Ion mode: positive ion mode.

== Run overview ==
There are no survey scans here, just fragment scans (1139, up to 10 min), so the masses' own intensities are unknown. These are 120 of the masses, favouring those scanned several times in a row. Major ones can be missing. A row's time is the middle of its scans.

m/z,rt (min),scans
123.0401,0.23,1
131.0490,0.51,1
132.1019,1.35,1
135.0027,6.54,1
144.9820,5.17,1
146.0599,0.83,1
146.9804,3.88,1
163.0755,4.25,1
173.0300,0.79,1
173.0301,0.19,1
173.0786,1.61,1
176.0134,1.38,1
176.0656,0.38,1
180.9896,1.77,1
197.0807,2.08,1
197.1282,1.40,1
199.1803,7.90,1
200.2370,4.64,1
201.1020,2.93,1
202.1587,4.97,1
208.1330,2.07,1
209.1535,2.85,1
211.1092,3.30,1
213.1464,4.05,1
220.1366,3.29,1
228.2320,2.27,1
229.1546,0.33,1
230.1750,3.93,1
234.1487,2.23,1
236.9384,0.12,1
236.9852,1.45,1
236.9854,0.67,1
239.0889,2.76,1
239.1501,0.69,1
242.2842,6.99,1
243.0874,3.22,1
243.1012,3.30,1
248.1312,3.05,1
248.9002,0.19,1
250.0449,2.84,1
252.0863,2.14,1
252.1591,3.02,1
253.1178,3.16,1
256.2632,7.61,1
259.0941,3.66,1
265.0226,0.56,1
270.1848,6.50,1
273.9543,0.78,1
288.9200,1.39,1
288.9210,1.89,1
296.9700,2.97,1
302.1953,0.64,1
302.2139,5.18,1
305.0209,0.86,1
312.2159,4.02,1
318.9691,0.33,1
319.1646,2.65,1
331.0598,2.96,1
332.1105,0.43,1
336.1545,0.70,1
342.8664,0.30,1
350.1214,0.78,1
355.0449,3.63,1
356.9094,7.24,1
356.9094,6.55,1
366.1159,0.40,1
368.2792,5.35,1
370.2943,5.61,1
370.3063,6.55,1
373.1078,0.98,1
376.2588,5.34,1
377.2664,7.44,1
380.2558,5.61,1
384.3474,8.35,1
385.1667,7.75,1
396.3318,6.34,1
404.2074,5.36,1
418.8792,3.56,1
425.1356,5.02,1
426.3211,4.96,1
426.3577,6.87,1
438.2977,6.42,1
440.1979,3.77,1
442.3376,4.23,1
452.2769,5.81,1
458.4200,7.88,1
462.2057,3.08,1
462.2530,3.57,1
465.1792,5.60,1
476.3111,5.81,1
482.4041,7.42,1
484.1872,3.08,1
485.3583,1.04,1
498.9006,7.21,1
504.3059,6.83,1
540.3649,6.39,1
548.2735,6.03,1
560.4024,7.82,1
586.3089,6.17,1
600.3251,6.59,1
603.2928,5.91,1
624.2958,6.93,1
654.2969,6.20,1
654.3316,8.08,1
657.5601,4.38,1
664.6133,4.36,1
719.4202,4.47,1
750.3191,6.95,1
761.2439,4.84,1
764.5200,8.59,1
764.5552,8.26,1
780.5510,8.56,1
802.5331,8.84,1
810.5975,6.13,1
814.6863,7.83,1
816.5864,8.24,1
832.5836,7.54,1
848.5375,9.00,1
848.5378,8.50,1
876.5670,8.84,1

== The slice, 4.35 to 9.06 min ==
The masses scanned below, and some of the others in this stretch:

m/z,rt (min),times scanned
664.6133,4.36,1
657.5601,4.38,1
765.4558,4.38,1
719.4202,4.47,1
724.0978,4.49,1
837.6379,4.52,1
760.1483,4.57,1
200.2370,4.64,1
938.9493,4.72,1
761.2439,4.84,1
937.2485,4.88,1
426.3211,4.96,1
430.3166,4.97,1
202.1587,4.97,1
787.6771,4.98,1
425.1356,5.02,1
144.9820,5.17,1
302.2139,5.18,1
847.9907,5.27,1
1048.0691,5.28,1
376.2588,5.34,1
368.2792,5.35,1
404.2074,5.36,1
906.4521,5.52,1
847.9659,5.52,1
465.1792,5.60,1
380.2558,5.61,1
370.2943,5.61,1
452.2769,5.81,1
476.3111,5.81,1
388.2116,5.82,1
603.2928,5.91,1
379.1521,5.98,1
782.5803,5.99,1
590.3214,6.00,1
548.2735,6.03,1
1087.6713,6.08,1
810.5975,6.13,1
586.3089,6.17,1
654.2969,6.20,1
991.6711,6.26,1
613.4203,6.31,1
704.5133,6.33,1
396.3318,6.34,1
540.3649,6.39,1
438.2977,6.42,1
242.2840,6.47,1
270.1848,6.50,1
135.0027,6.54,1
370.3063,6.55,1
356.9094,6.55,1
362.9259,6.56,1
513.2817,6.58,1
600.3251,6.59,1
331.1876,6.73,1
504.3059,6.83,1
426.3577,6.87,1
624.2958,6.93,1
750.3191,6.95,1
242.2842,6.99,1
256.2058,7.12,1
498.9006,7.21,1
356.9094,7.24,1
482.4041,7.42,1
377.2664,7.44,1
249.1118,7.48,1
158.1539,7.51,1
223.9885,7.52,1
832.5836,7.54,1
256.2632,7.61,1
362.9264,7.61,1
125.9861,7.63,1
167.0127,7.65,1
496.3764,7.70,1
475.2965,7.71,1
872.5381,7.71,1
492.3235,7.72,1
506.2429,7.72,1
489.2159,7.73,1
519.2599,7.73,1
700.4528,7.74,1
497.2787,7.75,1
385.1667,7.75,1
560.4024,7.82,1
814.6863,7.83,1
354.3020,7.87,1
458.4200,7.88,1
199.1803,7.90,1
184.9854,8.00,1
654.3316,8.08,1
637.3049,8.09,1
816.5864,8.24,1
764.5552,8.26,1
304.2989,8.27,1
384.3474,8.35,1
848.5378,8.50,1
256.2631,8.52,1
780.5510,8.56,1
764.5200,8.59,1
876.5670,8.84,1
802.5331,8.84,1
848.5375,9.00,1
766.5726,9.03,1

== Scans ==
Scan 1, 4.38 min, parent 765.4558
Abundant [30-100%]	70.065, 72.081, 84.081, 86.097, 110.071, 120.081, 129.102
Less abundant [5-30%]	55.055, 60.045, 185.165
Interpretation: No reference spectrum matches. No formula scored well. Small ions: 129.102 C6H13N2O+, 120.081 C8H10N+, 110.071 C5H8N3+, 86.097 C5H12N+, 84.081 C5H10N+, 72.081 C4H10N+, 70.065 C4H8N+, 60.045 C2H6NO+, 55.055 C4H7+.

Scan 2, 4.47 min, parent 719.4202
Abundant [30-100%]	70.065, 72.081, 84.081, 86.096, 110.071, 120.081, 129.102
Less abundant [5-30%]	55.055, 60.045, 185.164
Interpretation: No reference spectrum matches. No formula scored well. Small ions: 129.102 C6H13N2O+, 120.081 C8H10N+, 110.071 C5H8N3+, 86.096 C5H12N+, 84.081 C5H10N+, 72.081 C4H10N+, 70.065 C4H8N+, 60.045 C2H6NO+, 55.055 C4H7+.

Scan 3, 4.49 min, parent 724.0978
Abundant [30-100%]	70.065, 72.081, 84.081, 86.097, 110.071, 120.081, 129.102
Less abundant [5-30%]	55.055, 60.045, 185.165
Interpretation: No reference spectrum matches. Ranked ion formulas (unconfirmed): C21H32N3O21P2+ 0.17. Small ions: 129.102 C6H13N2O+, 120.081 C8H10N+, 110.071 C5H8N3+, 86.097 C5H12N+, 84.081 C5H10N+, 72.081 C4H10N+, 70.065 C4H8N+, 60.045 C2H6NO+, 55.055 C4H7+.

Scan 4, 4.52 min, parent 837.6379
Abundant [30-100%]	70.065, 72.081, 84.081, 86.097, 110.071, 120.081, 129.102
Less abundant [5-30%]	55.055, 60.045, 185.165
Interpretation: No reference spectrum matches. No formula scored well. Small ions: 129.102 C6H13N2O+, 120.081 C8H10N+, 110.071 C5H8N3+, 86.097 C5H12N+, 84.081 C5H10N+, 72.081 C4H10N+, 70.065 C4H8N+, 60.045 C2H6NO+, 55.055 C4H7+.

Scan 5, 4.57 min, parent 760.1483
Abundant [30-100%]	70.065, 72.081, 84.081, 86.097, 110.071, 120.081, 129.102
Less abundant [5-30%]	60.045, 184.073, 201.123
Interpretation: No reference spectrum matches. No formula scored well. Small ions: 129.102 C6H13N2O+, 120.081 C8H10N+, 110.071 C5H8N3+, 86.097 C5H12N+, 84.081 C5H10N+, 72.081 C4H10N+, 70.065 C4H8N+, 60.045 C2H6NO+.

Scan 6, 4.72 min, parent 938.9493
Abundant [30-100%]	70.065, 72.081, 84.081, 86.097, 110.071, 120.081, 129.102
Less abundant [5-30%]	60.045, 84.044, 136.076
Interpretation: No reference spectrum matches. No formula scored well. Small ions: 136.076 C8H10NO+, 129.102 C6H13N2O+, 120.081 C8H10N+, 110.071 C5H8N3+, 86.097 C5H12N+, 84.081 C5H10N+, 84.044 C4H6NO+, 72.081 C4H10N+, 70.065 C4H8N+, 60.045 C2H6NO+.

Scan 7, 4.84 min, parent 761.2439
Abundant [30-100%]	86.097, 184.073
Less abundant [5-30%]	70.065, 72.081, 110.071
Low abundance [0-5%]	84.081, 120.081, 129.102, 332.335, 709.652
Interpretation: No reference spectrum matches. No formula scored well. Small ions: 110.071 C5H8N3+, 86.097 C5H12N+, 72.081 C4H10N+, 70.065 C4H8N+.

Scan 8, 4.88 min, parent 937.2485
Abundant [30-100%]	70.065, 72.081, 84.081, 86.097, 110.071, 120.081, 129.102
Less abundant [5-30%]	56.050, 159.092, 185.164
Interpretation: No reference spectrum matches. No formula scored well. Small ions: 129.102 C6H13N2O+, 120.081 C8H10N+, 110.071 C5H8N3+, 86.097 C5H12N+, 84.081 C5H10N+, 72.081 C4H10N+, 70.065 C4H8N+.

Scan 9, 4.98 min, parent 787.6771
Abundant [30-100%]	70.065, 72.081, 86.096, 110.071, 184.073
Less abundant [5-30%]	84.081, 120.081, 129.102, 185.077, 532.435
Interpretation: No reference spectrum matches. No formula scored well. Small ions: 129.102 C6H13N2O+, 120.081 C8H10N+, 110.071 C5H8N3+, 86.096 C5H12N+, 84.081 C5H10N+, 72.081 C4H10N+, 70.065 C4H8N+.

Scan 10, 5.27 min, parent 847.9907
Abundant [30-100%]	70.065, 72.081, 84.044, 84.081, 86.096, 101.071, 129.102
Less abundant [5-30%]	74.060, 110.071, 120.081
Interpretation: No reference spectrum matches. No formula scored well. Small ions: 129.102 C6H13N2O+, 120.081 C8H10N+, 110.071 C5H8N3+, 101.071 C4H9N2O+, 86.096 C5H12N+, 84.081 C5H10N+, 84.044 C4H6NO+, 74.060 C3H8NO+, 72.081 C4H10N+, 70.065 C4H8N+.

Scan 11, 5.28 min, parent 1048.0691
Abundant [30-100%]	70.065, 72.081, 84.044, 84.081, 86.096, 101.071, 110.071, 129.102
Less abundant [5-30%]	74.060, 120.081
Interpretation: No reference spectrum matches. No formula scored well. Small ions: 129.102 C6H13N2O+, 120.081 C8H10N+, 110.071 C5H8N3+, 101.071 C4H9N2O+, 86.096 C5H12N+, 84.081 C5H10N+, 84.044 C4H6NO+, 74.060 C3H8NO+, 72.081 C4H10N+, 70.065 C4H8N+.

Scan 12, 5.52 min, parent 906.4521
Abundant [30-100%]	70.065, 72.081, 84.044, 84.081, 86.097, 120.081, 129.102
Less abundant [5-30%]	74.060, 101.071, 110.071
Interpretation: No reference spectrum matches. No formula scored well. Small ions: 129.102 C6H13N2O+, 120.081 C8H10N+, 110.071 C5H8N3+, 101.071 C4H9N2O+, 86.097 C5H12N+, 84.081 C5H10N+, 84.044 C4H6NO+, 74.060 C3H8NO+, 72.081 C4H10N+, 70.065 C4H8N+.

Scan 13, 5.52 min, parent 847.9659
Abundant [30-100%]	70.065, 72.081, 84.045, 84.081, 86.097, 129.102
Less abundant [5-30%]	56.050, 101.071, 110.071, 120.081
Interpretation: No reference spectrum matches. No formula scored well. Small ions: 129.102 C6H13N2O+, 120.081 C8H10N+, 110.071 C5H8N3+, 101.071 C4H9N2O+, 86.097 C5H12N+, 84.081 C5H10N+, 84.045 C4H6NO+, 72.081 C4H10N+, 70.065 C4H8N+, 56.050 C3H6N+.

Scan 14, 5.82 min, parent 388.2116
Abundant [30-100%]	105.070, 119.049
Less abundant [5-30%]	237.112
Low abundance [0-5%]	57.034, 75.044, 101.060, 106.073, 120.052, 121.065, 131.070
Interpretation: Best ion formula, uncertain: C22H30NO5+.
Peak assignments: 237.112 = C13H17O4+ | 121.065 = C8H9O+ | 119.049 = C8H7O+ | 105.070 = C8H9+

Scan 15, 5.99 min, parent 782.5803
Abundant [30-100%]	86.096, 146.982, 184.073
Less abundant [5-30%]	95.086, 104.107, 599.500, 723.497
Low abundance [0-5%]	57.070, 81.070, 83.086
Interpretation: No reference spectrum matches. No formula scored well. Small ions: 104.107 C5H14NO+, 95.086 C7H11+, 86.096 C5H12N+.

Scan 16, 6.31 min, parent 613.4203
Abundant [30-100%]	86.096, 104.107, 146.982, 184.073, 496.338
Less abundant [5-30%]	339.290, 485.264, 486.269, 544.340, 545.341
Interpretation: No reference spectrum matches. No formula scored well. Small ions: 104.107 C5H14NO+, 86.096 C5H12N+.

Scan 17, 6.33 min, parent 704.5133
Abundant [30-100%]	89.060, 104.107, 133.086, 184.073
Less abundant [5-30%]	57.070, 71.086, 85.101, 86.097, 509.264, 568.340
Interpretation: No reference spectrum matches. No formula scored well. Small ions: 133.086 C6H13O3+, 104.107 C5H14NO+, 89.060 C4H9O2+, 86.097 C5H12N+, 85.101 C6H13+, 71.086 C5H11+, 57.070 C4H9+.

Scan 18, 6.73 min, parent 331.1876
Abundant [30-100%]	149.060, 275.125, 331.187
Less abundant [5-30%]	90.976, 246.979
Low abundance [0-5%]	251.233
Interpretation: Ion formula C18H28NaO4+; adduct and structure open.
Peak assignments: 331.187 = C18H28NaO4+ (precursor) | 275.125 = C14H20NaO4+ (loss of C4H8) | 149.060 = C9H9O2+

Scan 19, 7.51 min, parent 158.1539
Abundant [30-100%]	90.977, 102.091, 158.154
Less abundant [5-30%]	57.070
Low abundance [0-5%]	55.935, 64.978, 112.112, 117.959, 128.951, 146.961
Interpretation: C9H20NO+; most likely C9H19NO as [M+H]+. No structure assigned.
Peak assignments: 158.154 = C9H20NO+ (precursor) | 112.112 = C7H14N+ (loss of C2H6O) | 102.091 = C5H12NO+ (loss of C4H8) | 57.070 = C4H9+

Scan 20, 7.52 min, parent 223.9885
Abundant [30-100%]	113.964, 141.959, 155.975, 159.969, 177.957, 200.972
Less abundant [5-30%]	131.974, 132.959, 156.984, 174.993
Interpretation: Likely inorganic or metal-containing ion.

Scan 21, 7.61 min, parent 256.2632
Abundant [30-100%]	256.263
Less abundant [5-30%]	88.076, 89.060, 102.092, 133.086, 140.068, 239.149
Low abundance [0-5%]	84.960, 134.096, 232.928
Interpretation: Best ion formula, uncertain: C16H34NO+.

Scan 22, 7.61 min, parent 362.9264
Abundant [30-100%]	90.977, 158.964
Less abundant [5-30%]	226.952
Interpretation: Likely salt cluster ion.

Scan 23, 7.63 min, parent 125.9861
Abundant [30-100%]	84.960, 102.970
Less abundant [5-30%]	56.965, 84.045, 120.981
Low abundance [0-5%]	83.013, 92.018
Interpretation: Likely calcium adduct ion: CaC3H4NO2+.

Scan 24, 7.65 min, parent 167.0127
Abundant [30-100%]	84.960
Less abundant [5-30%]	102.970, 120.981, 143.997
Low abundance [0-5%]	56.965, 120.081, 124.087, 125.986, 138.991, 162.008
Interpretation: Likely inorganic or metal-containing ion.

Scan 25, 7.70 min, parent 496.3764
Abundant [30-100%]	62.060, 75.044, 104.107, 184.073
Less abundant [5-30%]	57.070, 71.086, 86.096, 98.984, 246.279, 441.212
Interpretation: A weak lead: LPC O-17:0, C25H54NO6P, [M+H]+.
Peak assignments: 184.073 = C5H15NO4P+ | 104.107 = C5H14NO+ | 98.984 = H4O4P+ | 86.096 = C5H12N+ | 75.044 = C3H7O2+ | 71.086 = C5H11+ | 62.060 = C2H8NO+ | 57.070 = C4H9+

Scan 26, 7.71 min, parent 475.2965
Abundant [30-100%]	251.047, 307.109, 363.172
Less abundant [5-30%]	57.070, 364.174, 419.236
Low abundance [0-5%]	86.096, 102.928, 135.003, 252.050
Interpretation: [M+H]+ of C28H43O4P; best candidate, uncertain: bis(2,4-ditert-butylphenyl) hydrogen phosphate, CC(C)(C)c1ccc(OP(=O)(O)Oc2ccc(C(C)(C)C)cc2C(C)(C)C)c(C(C)(C)C)c1. Class: Organic phosphoric acids and derivatives.
Peak assignments: 419.236 = C24H36O4P+ (loss of C4H8) | 363.172 = C20H28O4P+ | 307.109 = C16H20O4P+ | 251.047 = C12H12O4P+ | 57.070 = C4H9+
Candidates for C28H43O4P [M+H]+, with the chance of each: 58% bis(2,4-ditert-butylphenyl) hydrogen phosphate, CC(C)(C)c1ccc(OP(=O)(O)Oc2ccc(C(C)(C)C)cc2C(C)(C)C)c(C(C)(C)C)c1 | 42% other

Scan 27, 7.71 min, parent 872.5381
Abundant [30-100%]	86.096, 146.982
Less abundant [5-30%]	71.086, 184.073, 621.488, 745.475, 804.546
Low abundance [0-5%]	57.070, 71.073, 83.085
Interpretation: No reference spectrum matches. No formula scored well. Small ions: 86.096 C5H12N+, 71.086 C5H11+.

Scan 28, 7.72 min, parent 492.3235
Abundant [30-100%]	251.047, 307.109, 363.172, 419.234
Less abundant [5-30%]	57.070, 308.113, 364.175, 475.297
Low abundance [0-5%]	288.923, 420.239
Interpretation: Appears at about the same time as scan 26, and the two masses fit one molecule, C28H43O4P, as [M+H]+ there and [M+NH4]+ here. [M+NH4]+ of C28H43O4P; best candidate, uncertain: bis(2,4-ditert-butylphenyl) hydrogen phosphate, CC(C)(C)c1ccc(OP(=O)(O)Oc2ccc(C(C)(C)C)cc2C(C)(C)C)c(C(C)(C)C)c1. Class: Organic phosphoric acids and derivatives.
Peak assignments: 475.297 = C28H44O4P+ (loss of NH3) | 419.234 = C24H36O4P+ (loss of C4H11N) | 363.172 = C20H28O4P+ | 307.109 = C16H20O4P+ | 251.047 = C12H12O4P+ | 57.070 = C4H9+
Candidates for C28H43O4P [M+NH4]+, with the chance of each: 64% bis(2,4-ditert-butylphenyl) hydrogen phosphate, CC(C)(C)c1ccc(OP(=O)(O)Oc2ccc(C(C)(C)C)cc2C(C)(C)C)c(C(C)(C)C)c1 | 4% bis(2,6-ditert-butylphenyl) hydrogen phosphate, CC(C)(C)c1cccc(C(C)(C)C)c1OP(=O)(O)Oc1c(C(C)(C)C)cccc1C(C)(C)C | 3% bis(3,5-ditert-butylphenyl) hydrogen phosphate, CC(C)(C)c1cc(OP(=O)(O)Oc2cc(C(C)(C)C)cc(C(C)(C)C)c2)cc(C(C)(C)C)c1 | 29% other

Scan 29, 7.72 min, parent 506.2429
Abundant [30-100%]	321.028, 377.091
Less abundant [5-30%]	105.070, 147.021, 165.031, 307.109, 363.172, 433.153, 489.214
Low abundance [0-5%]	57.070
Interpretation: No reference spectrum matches. Ranked ion formulas (unconfirmed): C23H42NO7P2+ 0.27. Small ions: 105.070 C8H9+.

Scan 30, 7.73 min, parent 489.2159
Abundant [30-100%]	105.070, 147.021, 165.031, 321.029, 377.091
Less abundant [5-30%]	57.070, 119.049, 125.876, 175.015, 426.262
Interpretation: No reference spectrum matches. Ranked ion formulas (unconfirmed): C23H39O7P2+ 0.31; C28H35NaO4P+ 0.18. Small ions: 105.070 C8H9+.

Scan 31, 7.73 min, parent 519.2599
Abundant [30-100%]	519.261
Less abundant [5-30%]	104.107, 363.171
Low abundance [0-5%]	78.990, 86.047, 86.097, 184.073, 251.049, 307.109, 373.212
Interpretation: Comes out with scan 26, and together they fit one molecule, C28H43O4P, as [M+H]+ there and [M+2Na-H]+ here. Without that clue: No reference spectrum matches. Ranked ion formulas (unconfirmed): C29H35N4O5+ 0.18. Small ions: 104.107 C5H14NO+, 86.097 C5H12N+.

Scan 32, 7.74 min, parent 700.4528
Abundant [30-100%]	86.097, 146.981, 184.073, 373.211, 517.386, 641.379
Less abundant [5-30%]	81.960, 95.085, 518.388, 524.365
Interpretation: Best ion formula, uncertain: C35H68NNaO9P+.
Peak assignments: 641.379 = C32H59NaO9P+ (loss of C3H9N) | 517.386 = C30H54NaO5+ | 373.211 = C17H35NaO5P+ | 146.981 = C2H5NaO4P+ | 95.085 = C7H11+ | 86.097 = C5H12N+

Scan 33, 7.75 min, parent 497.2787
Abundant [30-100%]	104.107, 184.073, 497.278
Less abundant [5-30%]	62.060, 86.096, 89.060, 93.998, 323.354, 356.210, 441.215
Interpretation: Comes out with scan 26, and the two masses fit one molecule, C28H43O4P, as [M+H]+ there and [M+Na]+ here. From this scan alone: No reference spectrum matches. No formula scored well. Small ions: 104.107 C5H14NO+, 89.060 C4H9O2+, 86.096 C5H12N+, 62.060 C2H8NO+.

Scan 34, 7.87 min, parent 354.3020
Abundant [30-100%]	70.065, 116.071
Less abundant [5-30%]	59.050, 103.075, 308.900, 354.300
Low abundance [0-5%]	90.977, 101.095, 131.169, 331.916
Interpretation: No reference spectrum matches. No formula scored well. Small ions: 116.071 C5H10NO2+, 103.075 C5H11O2+, 70.065 C4H8N+, 59.050 C3H7O+.

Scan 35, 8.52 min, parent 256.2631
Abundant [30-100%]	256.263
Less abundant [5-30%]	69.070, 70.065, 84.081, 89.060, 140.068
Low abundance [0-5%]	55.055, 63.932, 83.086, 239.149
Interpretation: Ion formula C16H34NO+; adduct and structure open.
Peak assignments: 256.263 = C16H34NO+ (precursor) | 84.081 = C5H10N+ | 83.086 = C6H11+ | 70.065 = C4H8N+ | 69.070 = C5H9+ | 55.055 = C4H7+

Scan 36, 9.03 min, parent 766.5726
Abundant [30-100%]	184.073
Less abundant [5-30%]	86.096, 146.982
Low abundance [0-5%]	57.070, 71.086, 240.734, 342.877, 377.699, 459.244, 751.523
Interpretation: Best ion formula, uncertain: C44H81NO7P+. Class: Glycerophospholipids.
Peak assignments: 184.073 = C5H15NO4P+ | 86.096 = C5H12N+ | 57.070 = C4H9+

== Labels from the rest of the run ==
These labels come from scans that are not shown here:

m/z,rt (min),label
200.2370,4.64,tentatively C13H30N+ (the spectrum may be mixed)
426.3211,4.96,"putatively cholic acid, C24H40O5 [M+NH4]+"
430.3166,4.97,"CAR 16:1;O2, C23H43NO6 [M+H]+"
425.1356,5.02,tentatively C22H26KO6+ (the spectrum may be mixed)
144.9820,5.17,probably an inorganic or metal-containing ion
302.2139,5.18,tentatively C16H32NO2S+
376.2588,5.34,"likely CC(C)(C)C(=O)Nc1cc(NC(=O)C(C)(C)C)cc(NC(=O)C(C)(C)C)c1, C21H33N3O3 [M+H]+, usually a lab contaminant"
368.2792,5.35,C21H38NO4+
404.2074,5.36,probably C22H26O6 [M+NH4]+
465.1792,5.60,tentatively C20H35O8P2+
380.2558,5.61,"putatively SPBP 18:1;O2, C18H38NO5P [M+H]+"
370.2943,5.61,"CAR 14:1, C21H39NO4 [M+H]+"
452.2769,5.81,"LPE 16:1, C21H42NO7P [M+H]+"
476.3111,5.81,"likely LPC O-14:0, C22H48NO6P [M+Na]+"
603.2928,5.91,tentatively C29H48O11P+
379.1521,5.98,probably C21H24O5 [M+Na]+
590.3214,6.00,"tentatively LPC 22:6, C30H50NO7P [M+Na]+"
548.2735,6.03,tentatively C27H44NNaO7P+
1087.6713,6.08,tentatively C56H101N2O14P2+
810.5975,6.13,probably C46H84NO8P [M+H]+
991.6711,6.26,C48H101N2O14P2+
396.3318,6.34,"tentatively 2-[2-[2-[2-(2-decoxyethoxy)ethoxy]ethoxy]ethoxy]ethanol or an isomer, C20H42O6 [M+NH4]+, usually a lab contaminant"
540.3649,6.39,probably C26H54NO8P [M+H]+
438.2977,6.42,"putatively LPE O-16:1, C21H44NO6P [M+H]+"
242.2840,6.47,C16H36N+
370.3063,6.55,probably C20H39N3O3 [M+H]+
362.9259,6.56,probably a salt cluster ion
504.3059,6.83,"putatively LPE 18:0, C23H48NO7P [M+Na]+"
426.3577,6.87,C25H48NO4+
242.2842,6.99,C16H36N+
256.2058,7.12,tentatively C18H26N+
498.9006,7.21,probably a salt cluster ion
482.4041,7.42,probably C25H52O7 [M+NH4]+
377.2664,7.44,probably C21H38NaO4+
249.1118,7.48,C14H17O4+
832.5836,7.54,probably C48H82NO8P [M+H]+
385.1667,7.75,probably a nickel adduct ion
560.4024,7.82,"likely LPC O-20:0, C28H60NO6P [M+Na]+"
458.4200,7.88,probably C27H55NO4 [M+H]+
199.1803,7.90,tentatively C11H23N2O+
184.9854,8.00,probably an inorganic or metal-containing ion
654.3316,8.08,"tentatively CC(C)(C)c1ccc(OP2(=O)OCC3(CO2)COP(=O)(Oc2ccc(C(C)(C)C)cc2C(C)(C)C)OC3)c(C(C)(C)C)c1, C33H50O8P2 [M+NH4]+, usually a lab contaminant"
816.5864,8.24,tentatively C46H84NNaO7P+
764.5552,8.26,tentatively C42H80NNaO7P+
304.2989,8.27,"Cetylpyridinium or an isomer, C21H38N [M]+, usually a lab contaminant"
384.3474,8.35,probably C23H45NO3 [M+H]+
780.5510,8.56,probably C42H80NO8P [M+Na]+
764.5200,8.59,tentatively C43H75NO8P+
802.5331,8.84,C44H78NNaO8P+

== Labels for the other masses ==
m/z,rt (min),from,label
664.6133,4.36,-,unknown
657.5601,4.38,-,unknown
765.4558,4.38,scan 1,unknown
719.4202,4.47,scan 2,unknown
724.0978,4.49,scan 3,unknown
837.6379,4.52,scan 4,unknown
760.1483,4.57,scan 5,unknown
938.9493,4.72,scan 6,unknown
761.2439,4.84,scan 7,unknown
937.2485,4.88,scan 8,unknown
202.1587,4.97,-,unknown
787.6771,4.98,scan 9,unknown
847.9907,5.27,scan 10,unknown
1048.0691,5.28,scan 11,unknown
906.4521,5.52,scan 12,unknown
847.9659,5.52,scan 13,unknown
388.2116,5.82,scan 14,tentatively C22H30NO5+
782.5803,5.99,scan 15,unknown
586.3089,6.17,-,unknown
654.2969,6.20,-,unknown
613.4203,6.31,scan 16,unknown
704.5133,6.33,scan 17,unknown
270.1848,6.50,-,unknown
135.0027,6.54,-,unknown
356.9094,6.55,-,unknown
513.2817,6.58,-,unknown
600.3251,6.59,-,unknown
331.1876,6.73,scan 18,C18H28NaO4+
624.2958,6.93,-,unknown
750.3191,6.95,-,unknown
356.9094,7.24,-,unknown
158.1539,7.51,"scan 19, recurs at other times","probably C9H19NO [M+H]+ (perhaps background, or a peak's tail)"
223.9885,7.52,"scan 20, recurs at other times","probably an inorganic or metal-containing ion (perhaps background, or a peak's tail)"
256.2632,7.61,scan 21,tentatively C16H34NO+
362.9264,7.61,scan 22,probably a salt cluster ion
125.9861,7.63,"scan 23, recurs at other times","probably a calcium adduct ion (perhaps background, or a peak's tail)"
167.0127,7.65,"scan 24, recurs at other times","probably an inorganic or metal-containing ion (perhaps background, or a peak's tail)"
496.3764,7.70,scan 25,"tentatively LPC O-17:0, C25H54NO6P [M+H]+"
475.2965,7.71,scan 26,"tentatively bis(2,4-ditert-butylphenyl) hydrogen phosphate, C28H43O4P [M+H]+, usually a lab contaminant"
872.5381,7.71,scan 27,unknown
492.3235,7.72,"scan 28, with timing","probably [M+NH4]+ of the molecule that gives 475.2965 (C28H43O4P), usually a lab contaminant"
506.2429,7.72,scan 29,unknown
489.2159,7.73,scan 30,unknown
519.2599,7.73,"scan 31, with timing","probably [M+2Na-H]+ of the molecule that gives 475.2965 (C28H43O4P), usually a lab contaminant"
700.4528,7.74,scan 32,tentatively C35H68NNaO9P+
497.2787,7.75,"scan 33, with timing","probably [M+Na]+ of the molecule that gives 475.2965 (C28H43O4P), usually a lab contaminant"
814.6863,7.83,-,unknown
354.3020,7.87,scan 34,unknown
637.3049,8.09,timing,"probably [M+H]+ of the molecule that gives 654.3316 (C33H50O8P2), usually a lab contaminant"
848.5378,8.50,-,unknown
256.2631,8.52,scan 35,C16H34NO+
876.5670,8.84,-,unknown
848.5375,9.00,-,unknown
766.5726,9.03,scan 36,tentatively C44H81NO7P+

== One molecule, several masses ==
- At 7.71 min, 4 masses probably come from one molecule, tentatively bis(2,4-ditert-butylphenyl) hydrogen phosphate (C28H43O4P), usually a lab contaminant: 475.2965 [M+H]+, 497.2787 [M+Na]+, 492.3235 [M+NH4]+ and 519.2599 [M+2Na-H]+.
- At 8.08 min, 2 masses probably come from one molecule, tentatively CC(C)(C)c1ccc(OP2(=O)OCC3(CO2)COP(=O)(Oc2ccc(C(C)(C)C)cc2C(C)(C)C)OC3)c(C(C)(C)C)c1 (C33H50O8P2), usually a lab contaminant: 654.3316 [M+NH4]+ and 637.3049 [M+H]+.